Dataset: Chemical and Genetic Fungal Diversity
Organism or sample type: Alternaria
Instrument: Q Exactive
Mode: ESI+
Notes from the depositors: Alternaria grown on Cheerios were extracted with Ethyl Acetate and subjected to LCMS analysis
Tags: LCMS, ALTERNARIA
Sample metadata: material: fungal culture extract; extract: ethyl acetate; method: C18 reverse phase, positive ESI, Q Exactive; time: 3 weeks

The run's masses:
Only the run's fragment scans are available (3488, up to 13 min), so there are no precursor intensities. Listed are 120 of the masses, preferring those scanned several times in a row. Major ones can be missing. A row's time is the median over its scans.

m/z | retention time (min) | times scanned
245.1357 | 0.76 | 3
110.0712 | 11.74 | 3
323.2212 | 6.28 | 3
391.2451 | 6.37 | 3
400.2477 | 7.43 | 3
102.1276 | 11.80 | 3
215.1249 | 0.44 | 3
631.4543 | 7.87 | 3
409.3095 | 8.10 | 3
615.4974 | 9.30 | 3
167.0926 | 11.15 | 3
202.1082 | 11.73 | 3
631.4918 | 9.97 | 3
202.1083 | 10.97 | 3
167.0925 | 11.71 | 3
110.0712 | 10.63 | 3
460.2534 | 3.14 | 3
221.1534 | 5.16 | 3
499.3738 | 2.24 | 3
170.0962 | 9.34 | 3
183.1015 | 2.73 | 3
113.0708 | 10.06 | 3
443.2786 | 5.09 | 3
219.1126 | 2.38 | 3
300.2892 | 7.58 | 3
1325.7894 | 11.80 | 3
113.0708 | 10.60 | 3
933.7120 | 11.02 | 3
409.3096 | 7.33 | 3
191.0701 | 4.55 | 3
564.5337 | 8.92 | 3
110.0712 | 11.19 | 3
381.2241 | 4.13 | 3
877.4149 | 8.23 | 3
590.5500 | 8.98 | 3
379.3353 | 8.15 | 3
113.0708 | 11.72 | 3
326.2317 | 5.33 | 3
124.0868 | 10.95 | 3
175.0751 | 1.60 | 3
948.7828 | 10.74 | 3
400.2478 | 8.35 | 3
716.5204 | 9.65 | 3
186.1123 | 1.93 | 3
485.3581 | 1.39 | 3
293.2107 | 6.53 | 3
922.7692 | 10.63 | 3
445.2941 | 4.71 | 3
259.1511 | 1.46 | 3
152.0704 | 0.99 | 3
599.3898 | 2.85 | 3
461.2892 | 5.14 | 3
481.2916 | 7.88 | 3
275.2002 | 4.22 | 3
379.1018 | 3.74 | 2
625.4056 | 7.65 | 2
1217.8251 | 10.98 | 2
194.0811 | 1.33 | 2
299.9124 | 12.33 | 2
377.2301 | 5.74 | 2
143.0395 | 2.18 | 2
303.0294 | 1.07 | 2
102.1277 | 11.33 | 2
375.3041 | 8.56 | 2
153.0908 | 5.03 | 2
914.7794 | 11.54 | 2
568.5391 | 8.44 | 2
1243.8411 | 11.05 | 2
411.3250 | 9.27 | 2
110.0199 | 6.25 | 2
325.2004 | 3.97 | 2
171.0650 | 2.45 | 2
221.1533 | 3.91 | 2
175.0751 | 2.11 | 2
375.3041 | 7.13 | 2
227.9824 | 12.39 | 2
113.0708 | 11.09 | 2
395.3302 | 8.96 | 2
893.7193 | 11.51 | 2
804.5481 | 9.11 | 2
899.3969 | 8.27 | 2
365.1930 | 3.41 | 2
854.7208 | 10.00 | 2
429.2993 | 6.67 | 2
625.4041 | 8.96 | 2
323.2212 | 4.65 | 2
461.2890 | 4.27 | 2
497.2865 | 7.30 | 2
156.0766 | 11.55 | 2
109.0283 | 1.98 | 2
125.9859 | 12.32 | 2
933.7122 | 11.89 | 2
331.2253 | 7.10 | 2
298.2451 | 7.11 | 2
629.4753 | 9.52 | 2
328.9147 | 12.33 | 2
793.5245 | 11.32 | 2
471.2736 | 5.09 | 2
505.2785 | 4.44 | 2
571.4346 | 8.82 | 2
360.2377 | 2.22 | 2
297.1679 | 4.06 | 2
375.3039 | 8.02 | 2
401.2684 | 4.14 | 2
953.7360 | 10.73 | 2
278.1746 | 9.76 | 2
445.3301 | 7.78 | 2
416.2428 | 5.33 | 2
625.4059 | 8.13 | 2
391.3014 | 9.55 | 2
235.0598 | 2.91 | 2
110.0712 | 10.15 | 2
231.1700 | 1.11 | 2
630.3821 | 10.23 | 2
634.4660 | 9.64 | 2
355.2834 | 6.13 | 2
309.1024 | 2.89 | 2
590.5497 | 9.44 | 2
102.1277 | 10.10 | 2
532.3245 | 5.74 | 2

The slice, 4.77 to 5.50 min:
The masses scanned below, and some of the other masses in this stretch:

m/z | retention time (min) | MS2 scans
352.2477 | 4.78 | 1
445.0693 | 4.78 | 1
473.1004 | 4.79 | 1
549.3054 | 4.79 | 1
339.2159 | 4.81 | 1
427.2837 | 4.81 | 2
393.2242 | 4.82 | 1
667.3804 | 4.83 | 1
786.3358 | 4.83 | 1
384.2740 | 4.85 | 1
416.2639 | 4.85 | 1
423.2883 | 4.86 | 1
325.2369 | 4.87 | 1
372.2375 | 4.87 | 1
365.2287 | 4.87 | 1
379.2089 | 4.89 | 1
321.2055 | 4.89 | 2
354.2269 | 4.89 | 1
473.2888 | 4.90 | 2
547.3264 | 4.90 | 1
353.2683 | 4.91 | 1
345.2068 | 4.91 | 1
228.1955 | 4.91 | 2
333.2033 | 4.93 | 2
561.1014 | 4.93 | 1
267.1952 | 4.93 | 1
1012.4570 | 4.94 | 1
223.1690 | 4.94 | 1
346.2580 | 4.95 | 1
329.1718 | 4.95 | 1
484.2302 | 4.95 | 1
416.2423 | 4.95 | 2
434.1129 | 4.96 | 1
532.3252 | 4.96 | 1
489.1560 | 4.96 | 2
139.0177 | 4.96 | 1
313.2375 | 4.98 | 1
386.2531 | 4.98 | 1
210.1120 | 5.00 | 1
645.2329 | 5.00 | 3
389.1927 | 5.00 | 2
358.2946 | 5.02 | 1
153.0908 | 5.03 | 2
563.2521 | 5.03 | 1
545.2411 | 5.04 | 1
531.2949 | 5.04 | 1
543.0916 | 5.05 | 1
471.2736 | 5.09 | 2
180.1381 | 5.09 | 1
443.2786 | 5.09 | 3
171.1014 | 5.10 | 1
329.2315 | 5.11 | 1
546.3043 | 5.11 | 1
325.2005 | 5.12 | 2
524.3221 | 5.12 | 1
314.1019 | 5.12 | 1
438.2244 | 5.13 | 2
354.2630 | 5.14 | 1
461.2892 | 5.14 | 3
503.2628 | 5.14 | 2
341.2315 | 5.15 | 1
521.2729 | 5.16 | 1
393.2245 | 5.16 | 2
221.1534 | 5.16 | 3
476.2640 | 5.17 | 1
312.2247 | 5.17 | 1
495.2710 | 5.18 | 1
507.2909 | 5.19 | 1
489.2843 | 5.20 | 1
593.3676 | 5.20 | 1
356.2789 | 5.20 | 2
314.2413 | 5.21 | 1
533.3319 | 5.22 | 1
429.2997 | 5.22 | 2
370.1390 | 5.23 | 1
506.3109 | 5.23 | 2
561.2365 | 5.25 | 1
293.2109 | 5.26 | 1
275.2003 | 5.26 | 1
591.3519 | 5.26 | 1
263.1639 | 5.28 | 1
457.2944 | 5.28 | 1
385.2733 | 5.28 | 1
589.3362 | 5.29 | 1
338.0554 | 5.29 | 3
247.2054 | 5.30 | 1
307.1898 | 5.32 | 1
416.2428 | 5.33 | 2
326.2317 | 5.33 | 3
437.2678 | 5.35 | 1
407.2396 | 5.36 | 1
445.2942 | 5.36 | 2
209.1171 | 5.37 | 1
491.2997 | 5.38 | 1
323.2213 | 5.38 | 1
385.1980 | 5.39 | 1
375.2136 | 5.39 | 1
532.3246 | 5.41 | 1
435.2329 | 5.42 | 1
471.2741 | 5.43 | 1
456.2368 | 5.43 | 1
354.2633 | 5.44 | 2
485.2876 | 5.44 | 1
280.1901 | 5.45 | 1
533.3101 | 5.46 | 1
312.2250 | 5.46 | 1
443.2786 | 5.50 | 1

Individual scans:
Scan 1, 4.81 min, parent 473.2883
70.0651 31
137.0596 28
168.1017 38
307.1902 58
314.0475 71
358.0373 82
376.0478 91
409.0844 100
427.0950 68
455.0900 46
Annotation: Small ions: 168.1017 C9H14NO2+, 137.0596 C8H9O2+, 70.0651 C4H8N+. Often a marker: 70.0651 (proline immonium); isomers are possible.

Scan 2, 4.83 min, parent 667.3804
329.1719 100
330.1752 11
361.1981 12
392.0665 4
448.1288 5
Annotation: Likely formula C37H56O9 ([M+Na]+, ion C37H56NaO9+).
Peak assignments:
- 361.1981: C19H30NaO5+
- 329.1719: C18H26NaO4+

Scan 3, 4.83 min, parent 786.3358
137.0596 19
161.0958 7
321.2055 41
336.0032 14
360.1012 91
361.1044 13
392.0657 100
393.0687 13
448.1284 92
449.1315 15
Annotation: Small ions: 137.0596 C8H9O2+.

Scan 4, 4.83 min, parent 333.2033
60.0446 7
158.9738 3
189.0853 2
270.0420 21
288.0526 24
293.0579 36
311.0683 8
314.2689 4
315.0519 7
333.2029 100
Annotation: Tentative composition C18H30NaO4+. This scan alone may not settle the call.

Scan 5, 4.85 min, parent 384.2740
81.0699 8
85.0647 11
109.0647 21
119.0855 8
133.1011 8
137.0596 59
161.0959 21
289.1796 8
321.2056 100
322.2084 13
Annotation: Tentative composition C21H38NO5+.
Peak assignments:
- 321.2056: C19H29O4+
- 289.1796: C18H25O3+
- 161.0959: C11H13O+
- 137.0596: C8H9O2+
- 133.1011: C10H13+
- 119.0855: C9H11+
- 109.0647: C7H9O+
- 85.0647: C5H9O+
- 81.0699: C6H9+

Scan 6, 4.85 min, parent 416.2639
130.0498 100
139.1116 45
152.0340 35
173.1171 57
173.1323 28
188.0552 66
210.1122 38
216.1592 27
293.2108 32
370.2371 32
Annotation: Likely formula C21H37NO7 ([M+H]+, ion C21H38NO7+).
Peak assignments:
- 293.2108: C18H29O3+
- 216.1592: C11H22NO3+
- 210.1122: C11H16NO3+
- 188.0552: C7H10NO5+
- 173.1323: C13H17+
- 173.1171: C9H17O3+
- 152.0340: C7H6NO3+
- 139.1116: C9H15O+
- 130.0498: C5H8NO3+

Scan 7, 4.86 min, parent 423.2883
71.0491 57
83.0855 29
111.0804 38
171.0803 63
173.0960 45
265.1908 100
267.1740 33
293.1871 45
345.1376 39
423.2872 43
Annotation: Tentative composition C28H39O3+. This scan alone may not settle the call.
Peak assignments:
- 423.2872: C28H39O3+ (precursor)
- 267.1740: C19H23O+
- 173.0960: C12H13O+
- 171.0803: C12H11O+
- 111.0804: C7H11O+
- 83.0855: C6H11+
- 71.0491: C4H7O+

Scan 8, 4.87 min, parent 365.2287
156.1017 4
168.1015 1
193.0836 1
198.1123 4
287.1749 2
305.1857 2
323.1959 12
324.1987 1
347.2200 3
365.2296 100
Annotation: Small ions: 156.1017 C8H14NO2+.

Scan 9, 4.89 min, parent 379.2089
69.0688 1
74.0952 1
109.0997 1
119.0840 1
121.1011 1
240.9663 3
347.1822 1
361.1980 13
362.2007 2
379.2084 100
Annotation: Likely formula C19H32O6 ([M+Na]+, ion C19H32NaO6+).
Peak assignments:
- 379.2084: C19H32NaO6+ (precursor)
- 361.1980: C19H30NaO5+
- 347.1822: C18H28NaO5+
- 69.0688: C5H9+

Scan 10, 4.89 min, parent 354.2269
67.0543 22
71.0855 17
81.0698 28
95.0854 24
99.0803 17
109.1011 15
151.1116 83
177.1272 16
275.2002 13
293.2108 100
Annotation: Tentative composition C19H32NO5+.
Peak assignments:
- 293.2108: C18H29O3+
- 275.2002: C18H27O2+
- 177.1272: C12H17O+
- 151.1116: C10H15O+
- 109.1011: C8H13+
- 99.0803: C6H11O+
- 95.0854: C7H11+
- 81.0698: C6H9+
- 71.0855: C5H11+
- 67.0543: C5H7+

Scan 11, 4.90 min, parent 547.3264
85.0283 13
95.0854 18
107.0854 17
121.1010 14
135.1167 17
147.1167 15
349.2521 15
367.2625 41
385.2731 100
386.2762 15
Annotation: Likely formula C31H46O8 ([M+H]+, ion C31H47O8+).
Peak assignments:
- 385.2731: C25H37O3+
- 367.2625: C25H35O2+
- 349.2521: C25H33O+
- 147.1167: C11H15+
- 135.1167: C10H15+
- 107.0854: C8H11+
- 95.0854: C7H11+
- 85.0283: C4H5O2+

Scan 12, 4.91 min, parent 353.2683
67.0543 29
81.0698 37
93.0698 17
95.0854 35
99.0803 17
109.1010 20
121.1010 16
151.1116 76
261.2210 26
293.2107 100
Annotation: A weak lead: MG 18:3, C21H36O4, [M+H]+.
Peak assignments:
- 293.2107: C18H29O3+
- 261.2210: C18H29O+
- 151.1116: C10H15O+
- 109.1010: C8H13+
- 99.0803: C6H11O+
- 95.0854: C7H11+
- 93.0698: C7H9+
- 81.0698: C6H9+
- 67.0543: C5H7+

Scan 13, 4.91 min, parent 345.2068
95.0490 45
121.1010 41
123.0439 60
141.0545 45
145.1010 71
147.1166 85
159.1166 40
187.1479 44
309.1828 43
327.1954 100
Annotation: Neutral losses: H2O to 327.1954. Small ions: 159.1166 C12H15+, 147.1166 C11H15+, 145.1010 C11H13+, 141.0545 C7H9O3+, 123.0439 C7H7O2+, 95.0490 C6H7O+.

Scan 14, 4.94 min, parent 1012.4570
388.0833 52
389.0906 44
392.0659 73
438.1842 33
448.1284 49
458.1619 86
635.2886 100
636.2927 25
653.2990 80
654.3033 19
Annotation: Unassigned.

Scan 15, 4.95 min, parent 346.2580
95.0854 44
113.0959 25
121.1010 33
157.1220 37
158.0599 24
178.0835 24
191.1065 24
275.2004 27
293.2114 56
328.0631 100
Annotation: Likely formula C18H32O5 ([M+NH4]+, ion C18H36NO5+).
Peak assignments:
- 293.2114: C18H29O3+
- 275.2004: C18H27O2+
- 157.1220: C9H17O2+
- 113.0959: C7H13O+
- 95.0854: C7H11+

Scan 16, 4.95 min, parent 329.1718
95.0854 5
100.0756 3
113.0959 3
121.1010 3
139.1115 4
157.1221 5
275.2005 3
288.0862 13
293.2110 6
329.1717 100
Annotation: Likely formula C18H26O4 ([M+Na]+, ion C18H26NaO4+). This scan alone may not settle the call.
Peak assignments:
- 329.1717: C18H26NaO4+ (precursor)
- 157.1221: C9H17O2+
- 139.1115: C9H15O+
- 113.0959: C7H13O+
- 95.0854: C7H11+

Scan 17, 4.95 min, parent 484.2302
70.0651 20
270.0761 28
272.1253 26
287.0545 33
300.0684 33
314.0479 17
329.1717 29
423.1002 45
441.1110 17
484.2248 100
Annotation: Small ions: 70.0651 C4H8N+. Often a marker: 70.0651 (proline immonium); isomers are possible.

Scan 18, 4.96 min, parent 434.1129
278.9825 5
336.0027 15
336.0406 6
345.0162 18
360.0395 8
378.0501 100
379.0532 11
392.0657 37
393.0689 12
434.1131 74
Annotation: Neutral losses: C3H6 to 392.0657, C4H8 to 378.0501.

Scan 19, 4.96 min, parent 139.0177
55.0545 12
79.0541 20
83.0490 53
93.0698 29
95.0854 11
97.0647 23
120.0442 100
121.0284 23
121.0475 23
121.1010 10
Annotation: Reads as calcium adduct ion (CaC4H7N2O+). This scan alone may not settle the call.

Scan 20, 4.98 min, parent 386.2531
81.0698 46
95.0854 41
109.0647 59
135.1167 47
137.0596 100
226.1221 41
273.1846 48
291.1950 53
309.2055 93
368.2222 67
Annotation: Ion formula C20H36NO6+; adduct and structure open.
Peak assignments:
- 309.2055: C18H29O4+
- 291.1950: C18H27O3+
- 273.1846: C18H25O2+
- 137.0596: C8H9O2+
- 135.1167: C10H15+
- 109.0647: C7H9O+
- 95.0854: C7H11+
- 81.0698: C6H9+

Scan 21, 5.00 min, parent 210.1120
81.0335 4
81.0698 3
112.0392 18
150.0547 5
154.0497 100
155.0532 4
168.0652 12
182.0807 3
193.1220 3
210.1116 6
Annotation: Likely formula C11H15NO3 ([M+H]+, ion C11H16NO3+).
Peak assignments:
- 210.1116: C11H16NO3+ (precursor)
- 168.0652: C8H10NO3+
- 154.0497: C7H8NO3+
- 150.0547: C8H8NO2+
- 112.0392: C5H6NO2+

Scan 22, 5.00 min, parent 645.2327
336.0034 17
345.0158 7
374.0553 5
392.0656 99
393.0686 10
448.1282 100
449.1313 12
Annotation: Tentative composition C33H39O13+. The selected precursor is its M+2 isotope peak.

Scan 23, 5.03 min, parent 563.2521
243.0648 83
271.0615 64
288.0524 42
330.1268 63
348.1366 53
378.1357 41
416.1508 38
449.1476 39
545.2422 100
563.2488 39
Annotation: Ranked ion formulas (unconfirmed): C27H39N4O7S+, score 0.19. Neutral losses: H2O to 545.2422.

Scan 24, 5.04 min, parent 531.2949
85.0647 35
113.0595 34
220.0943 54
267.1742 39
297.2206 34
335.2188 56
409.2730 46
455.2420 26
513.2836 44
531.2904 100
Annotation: Neutral losses: H2O to 513.2836. Small ions: 113.0595 C6H9O2+, 85.0647 C5H9O+.

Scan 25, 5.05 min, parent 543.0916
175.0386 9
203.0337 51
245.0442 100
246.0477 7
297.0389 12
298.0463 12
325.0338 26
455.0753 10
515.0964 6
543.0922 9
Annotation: Likely formula C29H18O11 ([M+H]+, ion C29H19O11+).
Peak assignments:
- 543.0922: C29H19O11+ (precursor)
- 515.0964: C28H19O10+
- 455.0753: C26H15O8+
- 325.0338: C17H9O7+
- 298.0463: C16H10O6+•
- 297.0389: C16H9O6+
- 245.0442: C13H9O5+
- 203.0337: C11H7O4+
- 175.0386: C10H7O3+

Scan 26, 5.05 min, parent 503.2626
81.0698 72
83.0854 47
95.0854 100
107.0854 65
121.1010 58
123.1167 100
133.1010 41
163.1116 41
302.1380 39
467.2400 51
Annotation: Tentative composition C28H39O8+.
Peak assignments:
- 163.1116: C11H15O+
- 133.1010: C10H13+
- 123.1167: C9H15+
- 107.0854: C8H11+
- 95.0854: C7H11+
- 83.0854: C6H11+
- 81.0698: C6H9+

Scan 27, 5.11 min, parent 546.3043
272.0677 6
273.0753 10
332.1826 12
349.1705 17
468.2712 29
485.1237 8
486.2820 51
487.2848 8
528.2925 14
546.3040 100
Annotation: Ranked ion formulas (unconfirmed): C28H45NNaO8+, score 0.29.

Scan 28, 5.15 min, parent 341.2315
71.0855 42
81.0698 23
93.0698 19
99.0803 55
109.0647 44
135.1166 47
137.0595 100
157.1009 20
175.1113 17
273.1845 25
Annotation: Ion formula C19H33O5+; adduct and structure open.
Peak assignments:
- 273.1845: C18H25O2+
- 175.1113: C12H15O+
- 157.1009: C12H13+
- 137.0595: C8H9O2+
- 135.1166: C10H15+
- 109.0647: C7H9O+
- 99.0803: C6H11O+
- 93.0698: C7H9+
- 81.0698: C6H9+
- 71.0855: C5H11+

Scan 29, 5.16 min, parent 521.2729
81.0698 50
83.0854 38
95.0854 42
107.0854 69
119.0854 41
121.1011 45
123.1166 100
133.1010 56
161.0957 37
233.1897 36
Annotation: Tentative composition C28H41O9+.
Peak assignments:
- 233.1897: C16H25O+
- 161.0957: C11H13O+
- 133.1010: C10H13+
- 123.1166: C9H15+
- 119.0854: C9H11+
- 107.0854: C8H11+
- 95.0854: C7H11+
- 83.0854: C6H11+
- 81.0698: C6H9+

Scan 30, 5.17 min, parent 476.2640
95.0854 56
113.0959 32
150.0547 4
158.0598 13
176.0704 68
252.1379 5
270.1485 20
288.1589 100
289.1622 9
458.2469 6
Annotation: Likely formula C26H37NO7 ([M+H]+, ion C26H38NO7+).
Peak assignments:
- 288.1589: C17H22NO3+
- 270.1485: C17H20NO2+
- 252.1379: C17H18NO+
- 176.0704: C10H10NO2+
- 158.0598: C10H8NO+
- 150.0547: C8H8NO2+
- 113.0959: C7H13O+
- 95.0854: C7H11+

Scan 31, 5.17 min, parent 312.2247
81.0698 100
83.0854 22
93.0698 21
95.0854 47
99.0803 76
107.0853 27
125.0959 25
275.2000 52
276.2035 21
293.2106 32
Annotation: Likely formula C18H30O4 ([M+H]+, ion C18H31O4+). The selected precursor is its M+1 isotope peak.

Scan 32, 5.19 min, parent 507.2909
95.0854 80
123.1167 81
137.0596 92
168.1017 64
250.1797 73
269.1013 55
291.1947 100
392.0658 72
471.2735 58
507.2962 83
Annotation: Ranked ion formulas (unconfirmed): C23H43N2O10+, score 0.56. Under C23H43N2O10+: assigned ions: 269.1013 C13H17O6+, 250.1797 C15H24NO2+, 168.1017 C9H14NO2+, 137.0596 C8H9O2+, 123.1167 C9H15+, 95.0854 C7H11+.

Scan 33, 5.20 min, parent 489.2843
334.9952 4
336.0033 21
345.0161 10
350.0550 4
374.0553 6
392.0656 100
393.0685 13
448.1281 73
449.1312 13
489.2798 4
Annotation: Ion formula C28H41O7+; adduct and structure open. This scan alone may not settle the call. Some main peaks are unassigned, so the spectrum may be mixed.

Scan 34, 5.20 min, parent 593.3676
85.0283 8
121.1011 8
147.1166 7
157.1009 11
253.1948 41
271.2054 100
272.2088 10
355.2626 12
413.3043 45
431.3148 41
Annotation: Tentatively CC1C2C(CC3C4CC=C5CC(O)CCC5(C)C4CCC32C)OC12CCC(C)(COC1OC(CO)C(O)C(O)C1O)O2 or a related isomer (C33H52O9, [M+H]+). Likely class: Steroids and steroid derivatives.
Peak assignments:
- 431.3148: C27H43O4+
- 413.3043: C27H41O3+
- 355.2626: C24H35O2+
- 271.2054: C19H27O+
- 253.1948: C19H25+
- 157.1009: C12H13+
- 147.1166: C11H15+
- 85.0283: C4H5O2+

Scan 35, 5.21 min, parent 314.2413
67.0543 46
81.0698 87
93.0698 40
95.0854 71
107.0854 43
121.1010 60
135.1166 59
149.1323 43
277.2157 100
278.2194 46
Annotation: Small ions: 107.0854 C8H11+, 95.0854 C7H11+, 93.0698 C7H9+, 81.0698 C6H9+, 67.0543 C5H7+.

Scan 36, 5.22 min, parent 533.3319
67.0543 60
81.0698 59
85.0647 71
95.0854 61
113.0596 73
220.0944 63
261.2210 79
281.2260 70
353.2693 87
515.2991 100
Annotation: Ranked ion formulas (unconfirmed): C28H45N4O6+, score 0.10. Neutral losses: C6H12O6 to 353.2693. Small ions: 113.0596 C6H9O2+, 95.0854 C7H11+, 85.0647 C5H9O+, 81.0698 C6H9+, 67.0543 C5H7+.

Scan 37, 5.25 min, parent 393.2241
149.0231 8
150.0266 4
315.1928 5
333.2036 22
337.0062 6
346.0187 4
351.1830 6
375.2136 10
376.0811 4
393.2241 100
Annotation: Likely formula C20H34O6 ([M+Na]+, ion C20H34NaO6+). This scan alone may not settle the call.
Peak assignments:
- 393.2241: C20H34NaO6+ (precursor)
- 375.2136: C20H32NaO5+
- 333.2036: C18H30NaO4+
- 315.1928: C18H28NaO3+
- 149.0231: C8H5O3+

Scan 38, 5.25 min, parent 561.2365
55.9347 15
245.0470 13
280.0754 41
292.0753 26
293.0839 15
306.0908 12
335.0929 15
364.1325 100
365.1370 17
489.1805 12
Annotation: Ranked ion formulas (unconfirmed): C35H33N2O5+, score 0.29.

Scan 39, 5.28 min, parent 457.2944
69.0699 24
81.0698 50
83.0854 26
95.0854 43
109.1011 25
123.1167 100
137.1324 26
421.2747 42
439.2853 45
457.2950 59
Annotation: Tentative composition C28H41O5+.
Peak assignments:
- 457.2950: C28H41O5+ (precursor)
- 137.1324: C10H17+
- 123.1167: C9H15+
- 109.1011: C8H13+
- 95.0854: C7H11+
- 83.0854: C6H11+
- 81.0698: C6H9+
- 69.0699: C5H9+

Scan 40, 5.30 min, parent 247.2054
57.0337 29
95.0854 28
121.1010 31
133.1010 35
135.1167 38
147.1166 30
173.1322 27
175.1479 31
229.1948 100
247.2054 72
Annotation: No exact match. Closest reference: FA 20:3 ([M+H-H2O]+ 289.2526), shifted by -42.0470 (-C3H6). 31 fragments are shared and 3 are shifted. That gives C17H27O+. The formula is firmer than the structure.
Peak assignments:
- 247.2054: C17H27O+ (precursor)
- 229.1948: C17H25+
- 175.1479: C13H19+
- 173.1322: C13H17+
- 147.1166: C11H15+
- 135.1167: C10H15+
- 133.1010: C10H13+
- 95.0854: C7H11+
- 57.0337: C3H5O+

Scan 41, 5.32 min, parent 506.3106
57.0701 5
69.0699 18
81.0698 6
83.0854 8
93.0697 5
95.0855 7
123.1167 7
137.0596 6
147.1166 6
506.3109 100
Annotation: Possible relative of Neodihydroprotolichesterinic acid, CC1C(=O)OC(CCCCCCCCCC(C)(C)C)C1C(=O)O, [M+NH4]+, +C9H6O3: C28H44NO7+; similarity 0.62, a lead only. Ranked ion formulas (unconfirmed): C28H44NO7+, score 0.55. Under C28H44NO7+: fragments: 147.1166 C11H15+, 137.0596 C8H9O2+, 123.1167 C9H15+, 95.0855 C7H11+, 93.0697 C7H9+, 83.0854 C6H11+, 81.0698 C6H9+, 69.0699 C5H9+, 57.0701 C4H9+.

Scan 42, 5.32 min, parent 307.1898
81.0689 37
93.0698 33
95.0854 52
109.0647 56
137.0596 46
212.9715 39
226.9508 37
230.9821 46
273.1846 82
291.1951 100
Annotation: Ion formula C18H27O4+; adduct and structure open.
Peak assignments:
- 137.0596: C8H9O2+
- 109.0647: C7H9O+
- 95.0854: C7H11+
- 93.0698: C7H9+
- 81.0689: C6H9+

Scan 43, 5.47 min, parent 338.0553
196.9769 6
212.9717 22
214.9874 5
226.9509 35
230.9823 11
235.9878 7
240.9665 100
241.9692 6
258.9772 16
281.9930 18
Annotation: Likely inorganic or metal-containing ion.

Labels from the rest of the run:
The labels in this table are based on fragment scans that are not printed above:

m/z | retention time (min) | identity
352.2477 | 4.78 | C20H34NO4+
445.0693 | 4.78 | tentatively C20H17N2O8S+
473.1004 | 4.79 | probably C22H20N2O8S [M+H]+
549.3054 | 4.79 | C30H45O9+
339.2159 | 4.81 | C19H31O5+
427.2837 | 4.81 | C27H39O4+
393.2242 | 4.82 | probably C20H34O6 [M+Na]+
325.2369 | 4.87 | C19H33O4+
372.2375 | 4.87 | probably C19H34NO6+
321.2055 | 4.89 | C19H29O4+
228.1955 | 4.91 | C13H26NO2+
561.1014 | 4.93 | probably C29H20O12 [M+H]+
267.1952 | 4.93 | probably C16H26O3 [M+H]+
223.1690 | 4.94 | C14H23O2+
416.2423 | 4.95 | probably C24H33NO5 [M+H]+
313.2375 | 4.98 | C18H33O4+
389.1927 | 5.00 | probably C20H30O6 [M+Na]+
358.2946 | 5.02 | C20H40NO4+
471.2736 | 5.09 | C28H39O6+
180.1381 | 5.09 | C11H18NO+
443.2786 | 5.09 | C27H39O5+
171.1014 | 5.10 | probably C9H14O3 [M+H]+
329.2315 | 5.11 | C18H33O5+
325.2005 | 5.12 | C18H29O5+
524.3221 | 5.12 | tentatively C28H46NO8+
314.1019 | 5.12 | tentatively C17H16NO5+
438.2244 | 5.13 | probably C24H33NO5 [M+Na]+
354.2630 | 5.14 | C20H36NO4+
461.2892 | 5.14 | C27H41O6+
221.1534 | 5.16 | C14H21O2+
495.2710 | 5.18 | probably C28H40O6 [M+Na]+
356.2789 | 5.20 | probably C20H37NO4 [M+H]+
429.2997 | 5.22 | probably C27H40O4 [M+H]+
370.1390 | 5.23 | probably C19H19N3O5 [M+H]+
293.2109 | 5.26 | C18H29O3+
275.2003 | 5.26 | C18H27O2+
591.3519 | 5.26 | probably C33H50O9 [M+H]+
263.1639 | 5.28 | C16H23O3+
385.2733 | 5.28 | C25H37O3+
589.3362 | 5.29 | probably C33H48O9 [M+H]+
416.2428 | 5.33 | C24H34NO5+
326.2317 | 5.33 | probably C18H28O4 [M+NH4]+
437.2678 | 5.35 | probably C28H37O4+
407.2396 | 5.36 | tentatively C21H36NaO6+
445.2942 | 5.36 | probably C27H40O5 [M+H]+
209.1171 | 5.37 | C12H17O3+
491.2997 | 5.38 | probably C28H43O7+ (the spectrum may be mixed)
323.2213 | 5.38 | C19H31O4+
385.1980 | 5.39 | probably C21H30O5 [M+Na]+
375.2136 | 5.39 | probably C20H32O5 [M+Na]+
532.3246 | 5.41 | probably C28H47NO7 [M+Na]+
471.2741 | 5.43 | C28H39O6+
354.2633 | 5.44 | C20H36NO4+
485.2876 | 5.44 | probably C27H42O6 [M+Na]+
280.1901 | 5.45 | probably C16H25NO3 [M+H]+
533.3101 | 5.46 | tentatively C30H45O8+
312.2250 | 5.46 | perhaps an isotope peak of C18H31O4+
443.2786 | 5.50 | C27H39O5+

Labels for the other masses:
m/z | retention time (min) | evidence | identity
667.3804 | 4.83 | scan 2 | probably C37H56O9 [M+Na]+
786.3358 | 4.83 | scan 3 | unknown
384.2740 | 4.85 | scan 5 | tentatively C21H38NO5+
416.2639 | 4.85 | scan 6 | probably C21H37NO7 [M+H]+
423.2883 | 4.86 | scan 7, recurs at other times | tentatively C28H39O3+ (perhaps background, or a peak's tail)
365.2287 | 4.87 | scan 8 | unknown
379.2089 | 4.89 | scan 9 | probably C19H32O6 [M+Na]+
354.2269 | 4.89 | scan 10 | tentatively C19H32NO5+
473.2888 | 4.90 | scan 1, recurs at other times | unknown (perhaps background, or a peak's tail)
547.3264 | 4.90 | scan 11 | probably C31H46O8 [M+H]+
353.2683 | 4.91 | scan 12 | tentatively MG 18:3, C21H36O4 [M+H]+
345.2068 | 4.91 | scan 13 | unknown
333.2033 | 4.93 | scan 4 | tentatively C18H30NaO4+
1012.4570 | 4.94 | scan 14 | unknown
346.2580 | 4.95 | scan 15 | probably C18H32O5 [M+NH4]+
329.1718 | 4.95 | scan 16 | probably C18H26O4 [M+Na]+
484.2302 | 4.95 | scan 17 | unknown
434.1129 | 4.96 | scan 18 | unknown
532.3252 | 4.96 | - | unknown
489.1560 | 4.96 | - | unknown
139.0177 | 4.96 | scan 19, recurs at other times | probably a calcium adduct ion (perhaps background, or a peak's tail)
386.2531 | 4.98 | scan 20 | C20H36NO6+
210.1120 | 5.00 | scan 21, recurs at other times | probably C11H15NO3 [M+H]+ (perhaps background, or a peak's tail)
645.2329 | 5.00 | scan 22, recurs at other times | perhaps an isotope peak of C33H39O13+ (perhaps background, or a peak's tail)
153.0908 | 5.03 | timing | probably [M+H-H2O]+ of the molecule that gives 171.1014 (C9H14O3)
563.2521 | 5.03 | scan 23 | unknown
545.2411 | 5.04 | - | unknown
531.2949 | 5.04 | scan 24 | unknown
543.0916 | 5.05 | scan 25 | probably C29H18O11 [M+H]+
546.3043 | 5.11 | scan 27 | unknown
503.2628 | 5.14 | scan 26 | tentatively C28H39O8+
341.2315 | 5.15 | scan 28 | C19H33O5+
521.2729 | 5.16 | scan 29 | tentatively C28H41O9+
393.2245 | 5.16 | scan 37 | probably C20H34O6 [M+Na]+
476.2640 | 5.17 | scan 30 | probably C26H37NO7 [M+H]+
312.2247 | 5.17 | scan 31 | perhaps an isotope peak of C18H31O4+
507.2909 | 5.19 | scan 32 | unknown
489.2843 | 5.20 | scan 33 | probably C28H41O7+ (the spectrum may be mixed)
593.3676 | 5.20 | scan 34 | tentatively CC1C2C(CC3C4CC=C5CC(O)CCC5(C)C4CCC32C)OC12CCC(C)(COC1OC(CO)C(O)C(O)C1O)O2 or an isomer, C33H52O9 [M+H]+
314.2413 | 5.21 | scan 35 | unknown
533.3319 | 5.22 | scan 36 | unknown
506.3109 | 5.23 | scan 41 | unknown
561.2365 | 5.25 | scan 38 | unknown
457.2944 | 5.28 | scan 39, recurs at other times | tentatively C28H41O5+ (perhaps background, or a peak's tail)
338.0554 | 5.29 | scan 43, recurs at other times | probably an inorganic or metal-containing ion (perhaps background, or a peak's tail)
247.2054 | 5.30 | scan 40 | C17H27O+
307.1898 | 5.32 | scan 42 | C18H27O4+
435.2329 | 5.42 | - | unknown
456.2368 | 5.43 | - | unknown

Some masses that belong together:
- At 5.10 min, 2 masses probably come from one molecule, C9H14O3: 171.1014 [M+H]+ and 153.0908 [M+H-H2O]+.